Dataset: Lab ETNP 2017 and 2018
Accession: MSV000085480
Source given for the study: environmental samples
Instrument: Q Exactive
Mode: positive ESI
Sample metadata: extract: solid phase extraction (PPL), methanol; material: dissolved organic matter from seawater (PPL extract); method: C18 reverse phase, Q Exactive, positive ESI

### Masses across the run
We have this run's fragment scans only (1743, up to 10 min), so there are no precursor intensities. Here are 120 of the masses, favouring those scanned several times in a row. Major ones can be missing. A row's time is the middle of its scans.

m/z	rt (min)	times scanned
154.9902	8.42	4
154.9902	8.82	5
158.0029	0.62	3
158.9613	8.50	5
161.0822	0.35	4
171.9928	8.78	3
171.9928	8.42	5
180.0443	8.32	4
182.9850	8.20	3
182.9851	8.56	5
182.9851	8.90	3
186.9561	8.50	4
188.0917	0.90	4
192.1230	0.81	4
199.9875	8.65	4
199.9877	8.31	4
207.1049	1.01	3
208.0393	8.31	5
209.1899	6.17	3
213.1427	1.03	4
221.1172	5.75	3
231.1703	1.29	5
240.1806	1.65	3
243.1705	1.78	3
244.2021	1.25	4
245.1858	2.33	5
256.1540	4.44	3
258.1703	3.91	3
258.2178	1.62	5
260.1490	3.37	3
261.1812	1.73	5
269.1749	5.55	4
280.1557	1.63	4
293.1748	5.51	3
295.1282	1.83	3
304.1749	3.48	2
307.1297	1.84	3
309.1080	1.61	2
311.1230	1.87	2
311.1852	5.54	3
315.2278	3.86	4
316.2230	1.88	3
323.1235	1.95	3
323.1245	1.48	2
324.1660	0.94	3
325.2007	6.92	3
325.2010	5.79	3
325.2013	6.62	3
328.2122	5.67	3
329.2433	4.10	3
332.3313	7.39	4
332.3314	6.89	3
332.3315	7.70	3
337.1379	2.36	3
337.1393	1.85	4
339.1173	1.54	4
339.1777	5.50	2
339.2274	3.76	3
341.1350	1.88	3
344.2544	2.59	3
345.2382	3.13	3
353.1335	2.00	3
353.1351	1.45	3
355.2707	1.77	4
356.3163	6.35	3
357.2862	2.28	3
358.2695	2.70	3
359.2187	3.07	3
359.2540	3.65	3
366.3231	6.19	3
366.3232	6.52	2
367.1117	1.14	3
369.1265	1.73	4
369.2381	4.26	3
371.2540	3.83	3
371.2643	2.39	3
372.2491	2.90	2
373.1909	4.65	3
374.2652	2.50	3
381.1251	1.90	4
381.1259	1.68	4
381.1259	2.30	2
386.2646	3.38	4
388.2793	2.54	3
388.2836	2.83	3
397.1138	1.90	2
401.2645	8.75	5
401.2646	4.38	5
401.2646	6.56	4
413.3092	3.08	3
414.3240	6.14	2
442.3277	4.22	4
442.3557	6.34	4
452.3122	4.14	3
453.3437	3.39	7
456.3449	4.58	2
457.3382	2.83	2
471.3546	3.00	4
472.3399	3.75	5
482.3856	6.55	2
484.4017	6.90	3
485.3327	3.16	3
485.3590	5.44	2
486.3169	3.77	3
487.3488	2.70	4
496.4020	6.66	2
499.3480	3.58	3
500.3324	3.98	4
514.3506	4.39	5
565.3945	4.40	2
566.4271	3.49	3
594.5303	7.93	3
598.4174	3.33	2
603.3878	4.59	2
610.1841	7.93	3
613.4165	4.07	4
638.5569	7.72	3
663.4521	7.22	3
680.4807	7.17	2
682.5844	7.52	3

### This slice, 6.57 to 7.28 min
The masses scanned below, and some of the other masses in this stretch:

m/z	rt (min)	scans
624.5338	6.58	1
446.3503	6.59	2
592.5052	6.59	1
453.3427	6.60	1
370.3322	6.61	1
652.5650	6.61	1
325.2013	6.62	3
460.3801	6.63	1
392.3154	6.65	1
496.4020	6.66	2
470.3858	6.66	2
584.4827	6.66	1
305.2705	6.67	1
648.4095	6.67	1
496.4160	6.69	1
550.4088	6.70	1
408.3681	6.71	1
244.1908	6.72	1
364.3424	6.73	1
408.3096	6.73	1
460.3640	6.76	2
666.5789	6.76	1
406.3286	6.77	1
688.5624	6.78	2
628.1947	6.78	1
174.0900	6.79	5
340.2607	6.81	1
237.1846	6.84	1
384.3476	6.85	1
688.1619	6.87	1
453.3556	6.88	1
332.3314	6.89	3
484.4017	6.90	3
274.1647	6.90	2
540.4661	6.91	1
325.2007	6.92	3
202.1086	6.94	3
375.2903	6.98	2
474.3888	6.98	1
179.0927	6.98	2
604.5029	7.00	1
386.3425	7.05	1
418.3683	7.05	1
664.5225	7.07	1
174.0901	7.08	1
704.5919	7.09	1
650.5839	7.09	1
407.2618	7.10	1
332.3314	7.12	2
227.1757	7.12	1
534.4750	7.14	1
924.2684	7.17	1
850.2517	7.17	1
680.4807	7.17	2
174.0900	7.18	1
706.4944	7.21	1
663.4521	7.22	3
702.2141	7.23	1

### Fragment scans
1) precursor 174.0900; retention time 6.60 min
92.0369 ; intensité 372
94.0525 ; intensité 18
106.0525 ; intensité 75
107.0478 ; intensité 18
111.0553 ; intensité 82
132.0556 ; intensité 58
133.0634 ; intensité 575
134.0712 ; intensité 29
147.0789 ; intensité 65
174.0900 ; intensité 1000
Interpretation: Mass differences fit HCN to 147.0789. Low-mass fragments fit 134.0712 C7H8N3+, 132.0556 C7H6N3+.

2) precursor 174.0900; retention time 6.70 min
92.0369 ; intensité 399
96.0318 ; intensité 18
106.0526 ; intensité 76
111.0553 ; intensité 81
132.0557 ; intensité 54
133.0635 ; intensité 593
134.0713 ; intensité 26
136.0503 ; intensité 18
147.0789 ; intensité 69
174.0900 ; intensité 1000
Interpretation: Mass differences fit HCN to 147.0789.

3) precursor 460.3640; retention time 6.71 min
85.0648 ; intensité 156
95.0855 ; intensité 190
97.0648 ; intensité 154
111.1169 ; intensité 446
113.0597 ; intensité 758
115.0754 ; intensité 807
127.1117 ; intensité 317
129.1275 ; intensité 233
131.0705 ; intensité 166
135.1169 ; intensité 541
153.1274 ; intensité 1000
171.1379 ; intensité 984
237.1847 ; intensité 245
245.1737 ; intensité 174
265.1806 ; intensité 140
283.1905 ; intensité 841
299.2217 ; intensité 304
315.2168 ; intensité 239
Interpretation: Tentative composition C25H50NO6+.
Peak formulas, by exact mass:
- 85.0648 = C5H9O+
- 95.0855 = C7H11+
- 97.0648 = C6H9O+
- 111.1169 = C8H15+
- 113.0597 = C6H9O2+
- 115.0754 = C6H11O2+
- 127.1117 = C8H15O+
- 129.1275 = C8H17O+
- 131.0705 = C6H11O3+
- 135.1169 = C10H15+
- 153.1274 = C10H17O+
- 171.1379 = C10H19O2+
- 237.1847 = C15H25O2+
- 245.1737 = C13H25O4+
- 299.2217 = C17H31O4+
- 315.2168 = C17H31O5+

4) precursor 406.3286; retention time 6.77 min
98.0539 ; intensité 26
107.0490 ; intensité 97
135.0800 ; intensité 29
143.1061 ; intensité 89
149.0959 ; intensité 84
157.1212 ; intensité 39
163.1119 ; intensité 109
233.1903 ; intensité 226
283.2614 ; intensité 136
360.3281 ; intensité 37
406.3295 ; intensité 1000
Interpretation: The ion is C23H45NNaO3+. Another ion of the same compound would help confirm this.

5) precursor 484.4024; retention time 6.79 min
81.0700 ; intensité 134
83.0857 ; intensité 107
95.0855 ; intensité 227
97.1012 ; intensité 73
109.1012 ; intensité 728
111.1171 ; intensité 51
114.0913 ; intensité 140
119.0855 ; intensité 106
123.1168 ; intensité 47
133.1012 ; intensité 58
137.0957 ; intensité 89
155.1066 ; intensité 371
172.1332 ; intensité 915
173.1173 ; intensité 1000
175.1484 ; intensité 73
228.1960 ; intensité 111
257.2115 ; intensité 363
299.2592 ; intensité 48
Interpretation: C28H54NO5+; most likely C28H53NO5 as [M+H]+. No structure assigned.
Peak formulas, by exact mass:
- 81.0700 = C6H9+
- 83.0857 = C6H11+
- 95.0855 = C7H11+
- 97.1012 = C7H13+
- 109.1012 = C8H13+
- 111.1171 = C8H15+
- 114.0913 = C6H12NO+
- 119.0855 = C9H11+
- 123.1168 = C9H15+
- 133.1012 = C10H13+
- 137.0957 = C9H13O+
- 155.1066 = C9H15O2+
- 172.1332 = C9H18NO2+
- 173.1173 = C9H17O3+
- 175.1484 = C13H19+
- 228.1960 = C13H26NO2+
- 257.2115 = C15H29O3+
- 299.2592 = C18H35O3+

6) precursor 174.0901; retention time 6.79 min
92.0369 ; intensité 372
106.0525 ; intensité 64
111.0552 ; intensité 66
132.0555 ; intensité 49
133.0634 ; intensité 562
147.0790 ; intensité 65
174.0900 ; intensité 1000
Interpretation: Mass differences fit HCN to 147.0790. Low-mass fragments fit 132.0555 C7H6N3+.

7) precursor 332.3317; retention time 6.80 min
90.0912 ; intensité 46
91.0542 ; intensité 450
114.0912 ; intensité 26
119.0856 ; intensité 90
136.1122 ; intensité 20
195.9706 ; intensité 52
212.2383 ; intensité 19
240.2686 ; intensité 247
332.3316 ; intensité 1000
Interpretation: Benzyl-dimethyl-tetradecylammonium, CCCCCCCCCCCCCC[N+](C)(C)Cc1ccccc1 or a close isomer (C23H42N, [M]+). Class: Benzene and substituted derivatives.
Peak formulas, by exact mass:
- 91.0542 = C7H7+
- 119.0856 = C9H11+
- 136.1122 = C9H14N+
- 212.2383 = C14H30N+
- 240.2686 = C16H34N+ (loss of C7H8)
- 332.3316 = precursor

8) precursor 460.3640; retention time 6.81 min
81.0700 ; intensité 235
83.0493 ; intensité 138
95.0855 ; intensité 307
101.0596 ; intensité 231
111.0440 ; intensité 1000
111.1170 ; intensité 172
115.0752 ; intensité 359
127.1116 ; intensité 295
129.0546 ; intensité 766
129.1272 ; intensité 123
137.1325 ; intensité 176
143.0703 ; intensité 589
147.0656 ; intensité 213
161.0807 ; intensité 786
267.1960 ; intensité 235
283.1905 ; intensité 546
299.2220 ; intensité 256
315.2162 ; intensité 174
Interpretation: C25H50NO6+; most likely C25H46O6 as [M+NH4]+. No structure assigned.
Peak formulas, by exact mass:
- 81.0700 = C6H9+
- 83.0493 = C5H7O+
- 95.0855 = C7H11+
- 101.0596 = C5H9O2+
- 111.0440 = C6H7O2+
- 111.1170 = C8H15+
- 115.0752 = C6H11O2+
- 127.1116 = C8H15O+
- 129.0546 = C6H9O3+
- 129.1272 = C8H17O+
- 137.1325 = C10H17+
- 143.0703 = C7H11O3+
- 147.0656 = C6H11O4+
- 161.0807 = C7H13O4+
- 299.2220 = C17H31O4+
- 315.2162 = C17H31O5+

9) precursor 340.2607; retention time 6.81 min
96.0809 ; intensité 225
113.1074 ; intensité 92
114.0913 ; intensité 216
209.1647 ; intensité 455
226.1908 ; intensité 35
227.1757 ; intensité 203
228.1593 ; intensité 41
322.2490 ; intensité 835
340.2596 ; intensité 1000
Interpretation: [M+H]+ of C18H33N3O3; a weak lead is O=C1CCCCCNC(=O)CCCCCNC(=O)CCCCCN1 or something close to it. Class: Lactams.
Ranked candidates for C18H33N3O3 [M+H]+:
- O=C1CCCCCNC(=O)CCCCCNC(=O)CCCCCN1: 0.44
- other: 0.56
Peak formulas, by exact mass:
- 96.0809 = C6H10N+
- 113.1074 = C6H13N2+
- 114.0913 = C6H12NO+
- 209.1647 = C12H21N2O+
- 226.1908 = C12H24N3O+
- 227.1757 = C12H23N2O2+
- 228.1593 = C12H22NO3+
- 322.2490 = C18H32N3O2+ (loss of H2O)
- 340.2596 = precursor

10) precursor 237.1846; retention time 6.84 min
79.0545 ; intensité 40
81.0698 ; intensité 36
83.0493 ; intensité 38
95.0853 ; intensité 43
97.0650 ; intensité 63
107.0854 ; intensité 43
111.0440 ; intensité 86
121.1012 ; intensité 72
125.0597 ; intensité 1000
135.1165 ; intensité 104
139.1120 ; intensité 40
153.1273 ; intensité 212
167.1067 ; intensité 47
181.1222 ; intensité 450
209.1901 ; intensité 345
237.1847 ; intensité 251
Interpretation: The ion is C15H25O2+.
Peak formulas, by exact mass:
- 95.0853 = C7H11+
- 97.0650 = C6H9O+
- 107.0854 = C8H11+
- 111.0440 = C6H7O2+
- 121.1012 = C9H13+
- 125.0597 = C7H9O2+
- 135.1165 = C10H15+
- 153.1273 = C10H17O+ (loss of C5H8O)
- 167.1067 = C10H15O2+ (loss of C5H10)
- 181.1222 = C11H17O2+ (loss of C4H8)
- 209.1901 = C14H25O+ (loss of CO)
- 237.1847 = precursor

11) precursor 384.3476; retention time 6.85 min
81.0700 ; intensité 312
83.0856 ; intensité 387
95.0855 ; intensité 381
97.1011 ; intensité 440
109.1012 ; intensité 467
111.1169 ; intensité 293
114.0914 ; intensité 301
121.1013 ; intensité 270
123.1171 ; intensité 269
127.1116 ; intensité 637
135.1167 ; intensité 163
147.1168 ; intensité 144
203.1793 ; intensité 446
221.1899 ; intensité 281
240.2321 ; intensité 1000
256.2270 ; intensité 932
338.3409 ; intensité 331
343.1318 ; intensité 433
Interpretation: C23H46NO3+; most likely C23H45NO3 as [M+H]+. No structure assigned.
Peak formulas, by exact mass:
- 81.0700 = C6H9+
- 83.0856 = C6H11+
- 95.0855 = C7H11+
- 97.1011 = C7H13+
- 109.1012 = C8H13+
- 111.1169 = C8H15+
- 114.0914 = C6H12NO+
- 121.1013 = C9H13+
- 123.1171 = C9H15+
- 127.1116 = C8H15O+
- 135.1167 = C10H15+
- 147.1168 = C11H15+
- 203.1793 = C15H23+
- 240.2321 = C15H30NO+
- 256.2270 = C15H30NO2+
- 338.3409 = C22H44NO+ (loss of CH2O2)

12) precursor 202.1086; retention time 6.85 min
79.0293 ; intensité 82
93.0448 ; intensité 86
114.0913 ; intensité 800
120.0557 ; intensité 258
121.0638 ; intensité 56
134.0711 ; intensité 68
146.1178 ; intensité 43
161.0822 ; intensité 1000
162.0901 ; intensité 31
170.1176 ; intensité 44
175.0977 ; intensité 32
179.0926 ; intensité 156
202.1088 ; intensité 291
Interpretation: The ion is C10H12N5+.
Peak formulas, by exact mass:
- 79.0293 = C4H3N2+
- 93.0448 = C5H5N2+
- 120.0557 = C6H6N3+ (loss of C4H6N2)
- 134.0711 = C7H8N3+ (loss of C3H4N2)
- 161.0822 = C8H9N4+ (loss of C2H3N)
- 202.1088 = precursor

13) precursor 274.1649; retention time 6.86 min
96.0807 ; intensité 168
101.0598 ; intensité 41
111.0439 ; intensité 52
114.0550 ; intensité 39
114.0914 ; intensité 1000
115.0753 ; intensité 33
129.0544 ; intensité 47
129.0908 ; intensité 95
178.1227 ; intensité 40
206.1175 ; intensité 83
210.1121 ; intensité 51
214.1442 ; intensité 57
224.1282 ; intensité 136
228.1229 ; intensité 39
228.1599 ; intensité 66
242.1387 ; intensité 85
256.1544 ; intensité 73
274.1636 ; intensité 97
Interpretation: [M+H]+ of C13H23NO5; a weak lead is 6-[(6-methoxy-6-oxohexyl)amino]-6-oxohexanoic acid, COC(=O)CCCCCNC(=O)CCCCC(=O)O or something close to it. Class: Fatty Acyls.
Ranked candidates for C13H23NO5 [M+H]+:
- 6-[(6-methoxy-6-oxohexyl)amino]-6-oxohexanoic acid, COC(=O)CCCCCNC(=O)CCCCC(=O)O: 0.18
- O=C(O)CCCCCNC(=O)CCCCCC(=O)O (in silico): 0.04
- other: 0.78
Peak formulas, by exact mass:
- 96.0807 = C6H10N+
- 101.0598 = C5H9O2+
- 111.0439 = C6H7O2+
- 114.0914 = C6H12NO+
- 129.0544 = C6H9O3+
- 129.0908 = C7H13O2+
- 206.1175 = C12H16NO2+
- 210.1121 = C11H16NO3+
- 214.1442 = C11H20NO3+ (loss of C2H4O2)
- 224.1282 = C12H18NO3+
- 228.1599 = C12H22NO3+ (loss of CH2O2)
- 242.1387 = C12H20NO4+ (loss of CH4O)
- 256.1544 = C13H22NO4+ (loss of H2O)
- 274.1636 = precursor

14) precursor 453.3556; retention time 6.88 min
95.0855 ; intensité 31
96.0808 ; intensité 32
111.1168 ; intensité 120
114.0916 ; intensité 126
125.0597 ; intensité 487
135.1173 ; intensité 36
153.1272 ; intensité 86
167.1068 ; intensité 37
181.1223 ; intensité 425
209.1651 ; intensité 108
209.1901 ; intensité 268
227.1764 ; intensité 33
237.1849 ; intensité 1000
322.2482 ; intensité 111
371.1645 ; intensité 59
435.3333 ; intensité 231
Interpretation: Low-mass fragments fit 125.0597 C7H9O2+, 114.0916 C6H12NO+, 111.1168 C8H15+.

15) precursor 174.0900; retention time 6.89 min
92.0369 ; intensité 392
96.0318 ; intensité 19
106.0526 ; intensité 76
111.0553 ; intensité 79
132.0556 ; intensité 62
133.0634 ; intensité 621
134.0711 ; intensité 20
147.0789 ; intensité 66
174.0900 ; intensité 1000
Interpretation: Mass differences fit HCN to 147.0789. Low-mass fragments fit 132.0556 C7H6N3+.

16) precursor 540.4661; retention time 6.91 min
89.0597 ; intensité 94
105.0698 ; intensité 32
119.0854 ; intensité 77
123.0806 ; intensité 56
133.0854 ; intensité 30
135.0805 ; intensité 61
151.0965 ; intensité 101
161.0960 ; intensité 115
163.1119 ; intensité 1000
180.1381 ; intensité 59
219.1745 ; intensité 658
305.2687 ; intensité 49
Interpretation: Tentative composition C32H62NO5+.
Ranked candidates for C32H58O5 [M+NH4]+:
- CCCCCCCCCCCOCCOCCOCCOCc1cc(C(C)(C)C)c(O)c(C(C)(C)C)c1 (in silico): 0.13
- other: 0.87
Peak formulas, by exact mass:
- 119.0854 = C9H11+
- 123.0806 = C8H11O+
- 135.0805 = C9H11O+
- 151.0965 = C6H15O4+
- 161.0960 = C11H13O+
- 163.1119 = C11H15O+
- 180.1381 = C11H18NO+
- 219.1745 = C15H23O+
- 305.2687 = C17H37O4+

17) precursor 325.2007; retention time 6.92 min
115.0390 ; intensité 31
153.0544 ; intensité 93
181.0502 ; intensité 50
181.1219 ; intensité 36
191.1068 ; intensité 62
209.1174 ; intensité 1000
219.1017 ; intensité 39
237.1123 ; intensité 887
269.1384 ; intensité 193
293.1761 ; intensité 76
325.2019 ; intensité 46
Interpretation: C18H29O5+; most likely C18H28O5 as [M+H]+. No structure assigned.
Peak formulas, by exact mass:
- 153.0544 = C8H9O3+
- 181.0502 = C9H9O4+
- 191.1068 = C12H15O2+
- 209.1174 = C12H17O3+
- 237.1123 = C13H17O4+ (loss of C5H12O)
- 269.1384 = C14H21O5+ (loss of C4H8)
- 293.1761 = C17H25O4+ (loss of CH4O)
- 325.2019 = precursor

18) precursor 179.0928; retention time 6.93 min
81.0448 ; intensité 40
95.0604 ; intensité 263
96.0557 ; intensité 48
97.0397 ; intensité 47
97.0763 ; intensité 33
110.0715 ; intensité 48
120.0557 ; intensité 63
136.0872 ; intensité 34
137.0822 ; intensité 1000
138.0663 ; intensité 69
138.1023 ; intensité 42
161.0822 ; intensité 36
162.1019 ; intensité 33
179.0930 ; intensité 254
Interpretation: The ion is C8H11N4O+.
Peak formulas, by exact mass:
- 81.0448 = C4H5N2+ (loss of C4H6N2O)
- 95.0604 = C5H7N2+ (loss of C3H4N2O)
- 96.0557 = C4H6N3+ (loss of C4H5NO)
- 97.0397 = C4H5N2O+ (loss of C4H6N2)
- 110.0715 = C5H8N3+ (loss of C3H3NO)
- 120.0557 = C6H6N3+ (loss of C2H5NO)
- 137.0822 = C6H9N4+ (loss of C2H2O)
- 138.0663 = C6H8N3O+ (loss of C2H3N)
- 179.0930 = precursor

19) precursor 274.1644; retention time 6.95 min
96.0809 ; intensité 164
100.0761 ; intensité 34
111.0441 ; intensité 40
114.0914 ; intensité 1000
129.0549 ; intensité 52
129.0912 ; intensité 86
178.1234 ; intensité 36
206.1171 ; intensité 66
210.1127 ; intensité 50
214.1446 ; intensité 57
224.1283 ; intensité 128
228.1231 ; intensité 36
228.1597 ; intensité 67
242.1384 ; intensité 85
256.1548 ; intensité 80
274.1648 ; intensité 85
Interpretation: [M+H]+ of C13H23NO5; a weak lead is 6-[(6-methoxy-6-oxohexyl)amino]-6-oxohexanoic acid, COC(=O)CCCCCNC(=O)CCCCC(=O)O or something close to it. Class: Fatty Acyls.
Ranked candidates for C13H23NO5 [M+H]+:
- 6-[(6-methoxy-6-oxohexyl)amino]-6-oxohexanoic acid, COC(=O)CCCCCNC(=O)CCCCC(=O)O: 0.18
- O=C(O)CCCCCNC(=O)CCCCCC(=O)O (in silico): 0.04
- other: 0.78
Peak formulas, by exact mass:
- 96.0809 = C6H10N+
- 111.0441 = C6H7O2+
- 114.0914 = C6H12NO+
- 129.0549 = C6H9O3+
- 129.0912 = C7H13O2+
- 206.1171 = C12H16NO2+
- 210.1127 = C11H16NO3+
- 214.1446 = C11H20NO3+ (loss of C2H4O2)
- 224.1283 = C12H18NO3+
- 228.1597 = C12H22NO3+ (loss of CH2O2)
- 242.1384 = C12H20NO4+ (loss of CH4O)
- 256.1548 = C13H22NO4+ (loss of H2O)
- 274.1648 = precursor

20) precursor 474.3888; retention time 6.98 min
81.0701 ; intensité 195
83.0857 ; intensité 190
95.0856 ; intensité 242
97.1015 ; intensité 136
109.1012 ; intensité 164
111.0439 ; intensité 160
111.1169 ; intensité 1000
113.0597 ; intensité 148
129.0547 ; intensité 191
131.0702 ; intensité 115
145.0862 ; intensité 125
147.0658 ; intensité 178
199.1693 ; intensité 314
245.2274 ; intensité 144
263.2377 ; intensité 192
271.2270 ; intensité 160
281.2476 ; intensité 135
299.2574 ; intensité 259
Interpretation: Low-mass fragments fit 145.0862 C7H13O3+, 131.0702 C6H11O3+, 129.0547 C6H9O3+, 113.0597 C6H9O2+, 111.1169 C8H15+, 111.0439 C6H7O2+, 109.1012 C8H13+, 97.1015 C7H13+, 95.0856 C7H11+, 83.0857 C6H11+, 81.0701 C6H9+. Tentative formulas, best first: C25H52N3O5+ 0.14.

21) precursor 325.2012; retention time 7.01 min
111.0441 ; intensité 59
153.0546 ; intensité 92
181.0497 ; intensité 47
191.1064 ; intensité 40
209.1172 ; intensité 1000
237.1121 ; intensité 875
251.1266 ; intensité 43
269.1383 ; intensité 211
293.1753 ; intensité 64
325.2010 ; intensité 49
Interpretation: C18H29O5+; most likely C18H28O5 as [M+H]+. No structure assigned.
Peak formulas, by exact mass:
- 111.0441 = C6H7O2+
- 153.0546 = C8H9O3+
- 181.0497 = C9H9O4+
- 191.1064 = C12H15O2+
- 209.1172 = C12H17O3+
- 237.1121 = C13H17O4+ (loss of C5H12O)
- 251.1266 = C14H19O4+ (loss of C4H10O)
- 269.1383 = C14H21O5+ (loss of C4H8)
- 293.1753 = C17H25O4+ (loss of CH4O)
- 325.2010 = precursor

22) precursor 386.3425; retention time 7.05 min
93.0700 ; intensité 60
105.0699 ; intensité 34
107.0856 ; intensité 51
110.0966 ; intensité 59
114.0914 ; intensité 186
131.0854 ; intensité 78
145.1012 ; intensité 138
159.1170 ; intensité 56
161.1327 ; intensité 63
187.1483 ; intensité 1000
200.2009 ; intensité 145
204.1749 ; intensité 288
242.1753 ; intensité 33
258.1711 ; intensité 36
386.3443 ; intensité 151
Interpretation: Tentative composition C26H44NO+.
Ranked candidates for C26H43NO [M+H]+:
- 25-azavitamin D3, C=C1CCC(O)CC1=CC=C1CCCC2(C)C1CCC2C(C)CCCN(C)C: 0.16
- CC(C1CCCCN1)C1CCC2C3CC=C4CC(O)CCC4(C)C3CCC12C: 0.06
- C=CC1(C)CC=C2C(CCC3C(C)(C(=O)NCCCCCC)CCCC23C)C1: 0.05
- other: 0.73
Peak formulas, by exact mass:
- 93.0700 = C7H9+
- 107.0856 = C8H11+
- 110.0966 = C7H12N+
- 114.0914 = C6H12NO+
- 131.0854 = C10H11+
- 145.1012 = C11H13+
- 159.1170 = C12H15+
- 161.1327 = C12H17+
- 187.1483 = C14H19+
- 200.2009 = C12H26NO+
- 204.1749 = C14H22N+
- 386.3443 = precursor

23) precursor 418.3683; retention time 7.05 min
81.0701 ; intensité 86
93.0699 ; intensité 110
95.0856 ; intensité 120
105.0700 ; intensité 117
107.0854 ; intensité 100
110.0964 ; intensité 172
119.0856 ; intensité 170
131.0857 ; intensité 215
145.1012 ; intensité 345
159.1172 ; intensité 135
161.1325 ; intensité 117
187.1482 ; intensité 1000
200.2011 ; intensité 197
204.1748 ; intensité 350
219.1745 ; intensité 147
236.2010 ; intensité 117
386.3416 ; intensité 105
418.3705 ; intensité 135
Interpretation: Tentative composition C27H48NO2+.
Peak formulas, by exact mass:
- 81.0701 = C6H9+
- 93.0699 = C7H9+
- 95.0856 = C7H11+
- 105.0700 = C8H9+
- 107.0854 = C8H11+
- 110.0964 = C7H12N+
- 119.0856 = C9H11+
- 131.0857 = C10H11+
- 145.1012 = C11H13+
- 159.1172 = C12H15+
- 161.1325 = C12H17+
- 187.1482 = C14H19+
- 200.2011 = C12H26NO+
- 204.1748 = C14H22N+
- 219.1745 = C15H23O+
- 236.2010 = C15H26NO+
- 386.3416 = C26H44NO+ (loss of CH4O)
- 418.3705 = precursor

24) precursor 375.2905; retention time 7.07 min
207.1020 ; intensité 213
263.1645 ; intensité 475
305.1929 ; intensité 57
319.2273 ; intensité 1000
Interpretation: The ion is C24H39O3+.
Peak formulas, by exact mass:
- 207.1020 = C12H15O3+
- 263.1645 = C16H23O3+
- 319.2273 = C20H31O3+ (loss of C4H8)

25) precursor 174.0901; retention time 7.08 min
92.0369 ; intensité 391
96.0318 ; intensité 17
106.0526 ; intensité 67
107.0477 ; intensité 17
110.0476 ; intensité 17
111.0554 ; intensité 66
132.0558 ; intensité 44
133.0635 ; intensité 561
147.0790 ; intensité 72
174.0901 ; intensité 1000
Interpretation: Mass differences fit HCN to 147.0790.

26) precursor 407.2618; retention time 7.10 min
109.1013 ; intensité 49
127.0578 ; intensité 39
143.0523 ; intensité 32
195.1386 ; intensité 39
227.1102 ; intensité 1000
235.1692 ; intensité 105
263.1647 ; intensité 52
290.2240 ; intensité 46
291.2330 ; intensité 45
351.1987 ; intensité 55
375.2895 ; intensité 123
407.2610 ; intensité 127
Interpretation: Tentative formulas, best first: C24H39O3S+ 0.81. Under C24H39O3S+: fragments: 375.2895 C24H39O3+, 351.1987 C20H31O3S+, 291.2330 C19H31O2+, 263.1647 C16H23O3+, 235.1692 C15H23O2+, 227.1102 C12H19O2S+, 109.1013 C8H13+.

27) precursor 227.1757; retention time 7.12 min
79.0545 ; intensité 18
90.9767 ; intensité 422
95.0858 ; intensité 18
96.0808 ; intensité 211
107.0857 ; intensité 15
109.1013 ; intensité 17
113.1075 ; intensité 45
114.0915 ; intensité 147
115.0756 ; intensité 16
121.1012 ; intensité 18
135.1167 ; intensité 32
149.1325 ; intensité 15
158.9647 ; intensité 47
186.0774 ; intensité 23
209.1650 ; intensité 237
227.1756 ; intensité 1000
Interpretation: Tentative composition C12H23N2O2+.
Peak formulas, by exact mass:
- 79.0545 = C6H7+
- 95.0858 = C7H11+
- 96.0808 = C6H10N+
- 113.1075 = C6H13N2+
- 114.0915 = C6H12NO+
- 121.1012 = C9H13+
- 135.1167 = C10H15+ (loss of C2H8N2O2)
- 209.1650 = C12H21N2O+ (loss of H2O)
- 227.1756 = precursor

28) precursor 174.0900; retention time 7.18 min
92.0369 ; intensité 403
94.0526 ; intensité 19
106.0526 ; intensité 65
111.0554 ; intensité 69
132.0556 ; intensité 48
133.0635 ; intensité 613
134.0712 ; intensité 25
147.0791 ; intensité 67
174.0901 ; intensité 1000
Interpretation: Mass differences fit HCN to 147.0791. Low-mass fragments fit 132.0556 C7H6N3+.

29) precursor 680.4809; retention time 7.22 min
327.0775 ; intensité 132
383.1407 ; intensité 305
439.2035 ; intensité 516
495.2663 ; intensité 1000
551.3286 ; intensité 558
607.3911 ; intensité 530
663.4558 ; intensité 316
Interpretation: Likely Tris(2,4-di-tert-butylphenyl)phosphate, CC(C)(C)c1ccc(OP(=O)(Oc2ccc(C(C)(C)C)cc2C(C)(C)C)Oc2ccc(C(C)(C)C)cc2C(C)(C)C)c(C(C)(C)C)c1 (C42H63O4P, [M+NH4]+).
Ranked candidates for C42H63O4P [M+NH4]+:
- Tris(2,4-di-tert-butylphenyl)phosphate, CC(C)(C)c1ccc(OP(=O)(Oc2ccc(C(C)(C)C)cc2C(C)(C)C)Oc2ccc(C(C)(C)C)cc2C(C)(C)C)c(C(C)(C)C)c1: 0.84
- other: 0.16
Peak formulas, by exact mass:
- 327.0775 = C18H16O4P+
- 383.1407 = C22H24O4P+
- 439.2035 = C26H32O4P+
- 495.2663 = C30H40O4P+
- 551.3286 = C34H48O4P+
- 607.3911 = C38H56O4P+ (loss of C4H11N)
- 663.4558 = C42H64O4P+ (loss of NH3)

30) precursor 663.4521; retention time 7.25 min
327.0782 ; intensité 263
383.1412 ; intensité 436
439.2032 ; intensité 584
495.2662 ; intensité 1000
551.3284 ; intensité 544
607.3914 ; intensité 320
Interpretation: Comes out with scan 29, and the two masses fit one molecule, C42H63O4P, as [M+NH4]+ there and [M+H]+ here. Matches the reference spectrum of Tris(2,4-di-tert-butylphenyl)phosphate. Formula C42H63O4P, ion [M+H]+, structure CC(C)(C)c1ccc(OP(=O)(Oc2ccc(C(C)(C)C)cc2C(C)(C)C)Oc2ccc(C(C)(C)C)cc2C(C)(C)C)c(C(C)(C)C)c1. Belongs to Organic acids and derivatives > Organic phosphoric acids and derivatives.
Peak formulas, by exact mass:
- 383.1412 = C22H24O4P+
- 439.2032 = C26H32O4P+
- 495.2662 = C30H40O4P+
- 551.3284 = C34H48O4P+
- 607.3914 = C38H56O4P+ (loss of C4H8)

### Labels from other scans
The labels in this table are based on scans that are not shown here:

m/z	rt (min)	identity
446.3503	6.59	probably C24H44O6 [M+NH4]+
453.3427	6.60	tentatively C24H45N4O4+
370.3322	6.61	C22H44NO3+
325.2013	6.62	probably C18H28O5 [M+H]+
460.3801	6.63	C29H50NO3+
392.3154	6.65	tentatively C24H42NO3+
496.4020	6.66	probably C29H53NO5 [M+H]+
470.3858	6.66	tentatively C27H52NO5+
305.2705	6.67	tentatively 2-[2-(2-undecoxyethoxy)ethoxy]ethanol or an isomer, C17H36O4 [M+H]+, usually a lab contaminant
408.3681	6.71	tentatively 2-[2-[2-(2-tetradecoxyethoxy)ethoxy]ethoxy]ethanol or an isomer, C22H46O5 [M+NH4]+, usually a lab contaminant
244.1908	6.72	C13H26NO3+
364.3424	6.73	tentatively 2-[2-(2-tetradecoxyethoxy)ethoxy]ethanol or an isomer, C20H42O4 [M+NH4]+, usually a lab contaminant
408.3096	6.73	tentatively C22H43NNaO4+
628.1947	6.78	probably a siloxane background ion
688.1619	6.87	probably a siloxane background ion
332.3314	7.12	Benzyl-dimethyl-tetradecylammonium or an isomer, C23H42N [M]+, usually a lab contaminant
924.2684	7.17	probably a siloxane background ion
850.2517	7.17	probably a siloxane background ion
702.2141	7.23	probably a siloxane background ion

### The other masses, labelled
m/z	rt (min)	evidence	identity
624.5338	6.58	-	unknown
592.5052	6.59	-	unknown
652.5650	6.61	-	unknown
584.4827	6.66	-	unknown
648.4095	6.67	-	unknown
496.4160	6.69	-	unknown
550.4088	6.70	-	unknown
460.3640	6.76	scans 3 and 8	probably C25H46O6 [M+NH4]+
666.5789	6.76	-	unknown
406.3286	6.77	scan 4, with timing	probably [M+Na]+ of the molecule that gives 384.3476 (C23H45NO3)
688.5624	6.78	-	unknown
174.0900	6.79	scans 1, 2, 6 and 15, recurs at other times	unknown (perhaps background, or a peak's tail)
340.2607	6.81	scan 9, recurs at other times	tentatively O=C1CCCCCNC(=O)CCCCCNC(=O)CCCCCN1 or an isomer, C18H33N3O3 [M+H]+, usually a lab contaminant (perhaps background, or a peak's tail)
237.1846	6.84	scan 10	C15H25O2+
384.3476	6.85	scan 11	probably C23H45NO3 [M+H]+
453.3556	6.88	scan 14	unknown
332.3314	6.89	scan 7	Benzyl-dimethyl-tetradecylammonium or an isomer, C23H42N [M]+, usually a lab contaminant
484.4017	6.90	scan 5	probably C28H53NO5 [M+H]+
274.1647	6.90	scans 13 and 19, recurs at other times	tentatively 6-[(6-methoxy-6-oxohexyl)amino]-6-oxohexanoic acid or an isomer, C13H23NO5 [M+H]+, usually a lab contaminant (perhaps background, or a peak's tail)
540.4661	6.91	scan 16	tentatively C32H62NO5+
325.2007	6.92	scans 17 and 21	probably C18H28O5 [M+H]+
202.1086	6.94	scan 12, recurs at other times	C10H12N5+ (perhaps background, or a peak's tail)
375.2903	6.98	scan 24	C24H39O3+
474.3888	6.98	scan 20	unknown
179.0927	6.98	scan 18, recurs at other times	C8H11N4O+ (perhaps background, or a peak's tail)
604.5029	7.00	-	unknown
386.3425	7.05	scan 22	tentatively C26H44NO+
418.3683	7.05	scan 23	tentatively C27H48NO2+
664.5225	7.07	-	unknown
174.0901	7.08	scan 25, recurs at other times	unknown (perhaps background, or a peak's tail)
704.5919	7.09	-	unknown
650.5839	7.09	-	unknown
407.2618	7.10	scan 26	unknown
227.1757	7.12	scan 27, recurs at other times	tentatively C12H23N2O2+ (perhaps background, or a peak's tail)
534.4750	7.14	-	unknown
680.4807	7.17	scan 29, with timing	probably [M+NH4]+ of the molecule that gives 663.4521 (putatively Tris(2,4-di-tert-butylphenyl)phosphate), usually a lab contaminant
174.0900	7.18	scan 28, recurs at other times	unknown (perhaps background, or a peak's tail)
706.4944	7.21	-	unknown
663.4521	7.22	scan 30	putatively Tris(2,4-di-tert-butylphenyl)phosphate, C42H63O4P [M+H]+, usually a lab contaminant

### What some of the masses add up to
- At 6.85 min, 2 masses probably come from one molecule, C23H45NO3: 384.3476 [M+H]+ and 406.3286 [M+Na]+.
- At 7.22 min, 2 masses probably come from one molecule, putatively Tris(2,4-di-tert-butylphenyl)phosphate (C42H63O4P), usually a lab contaminant: 663.4521 [M+H]+ and 680.4807 [M+NH4]+.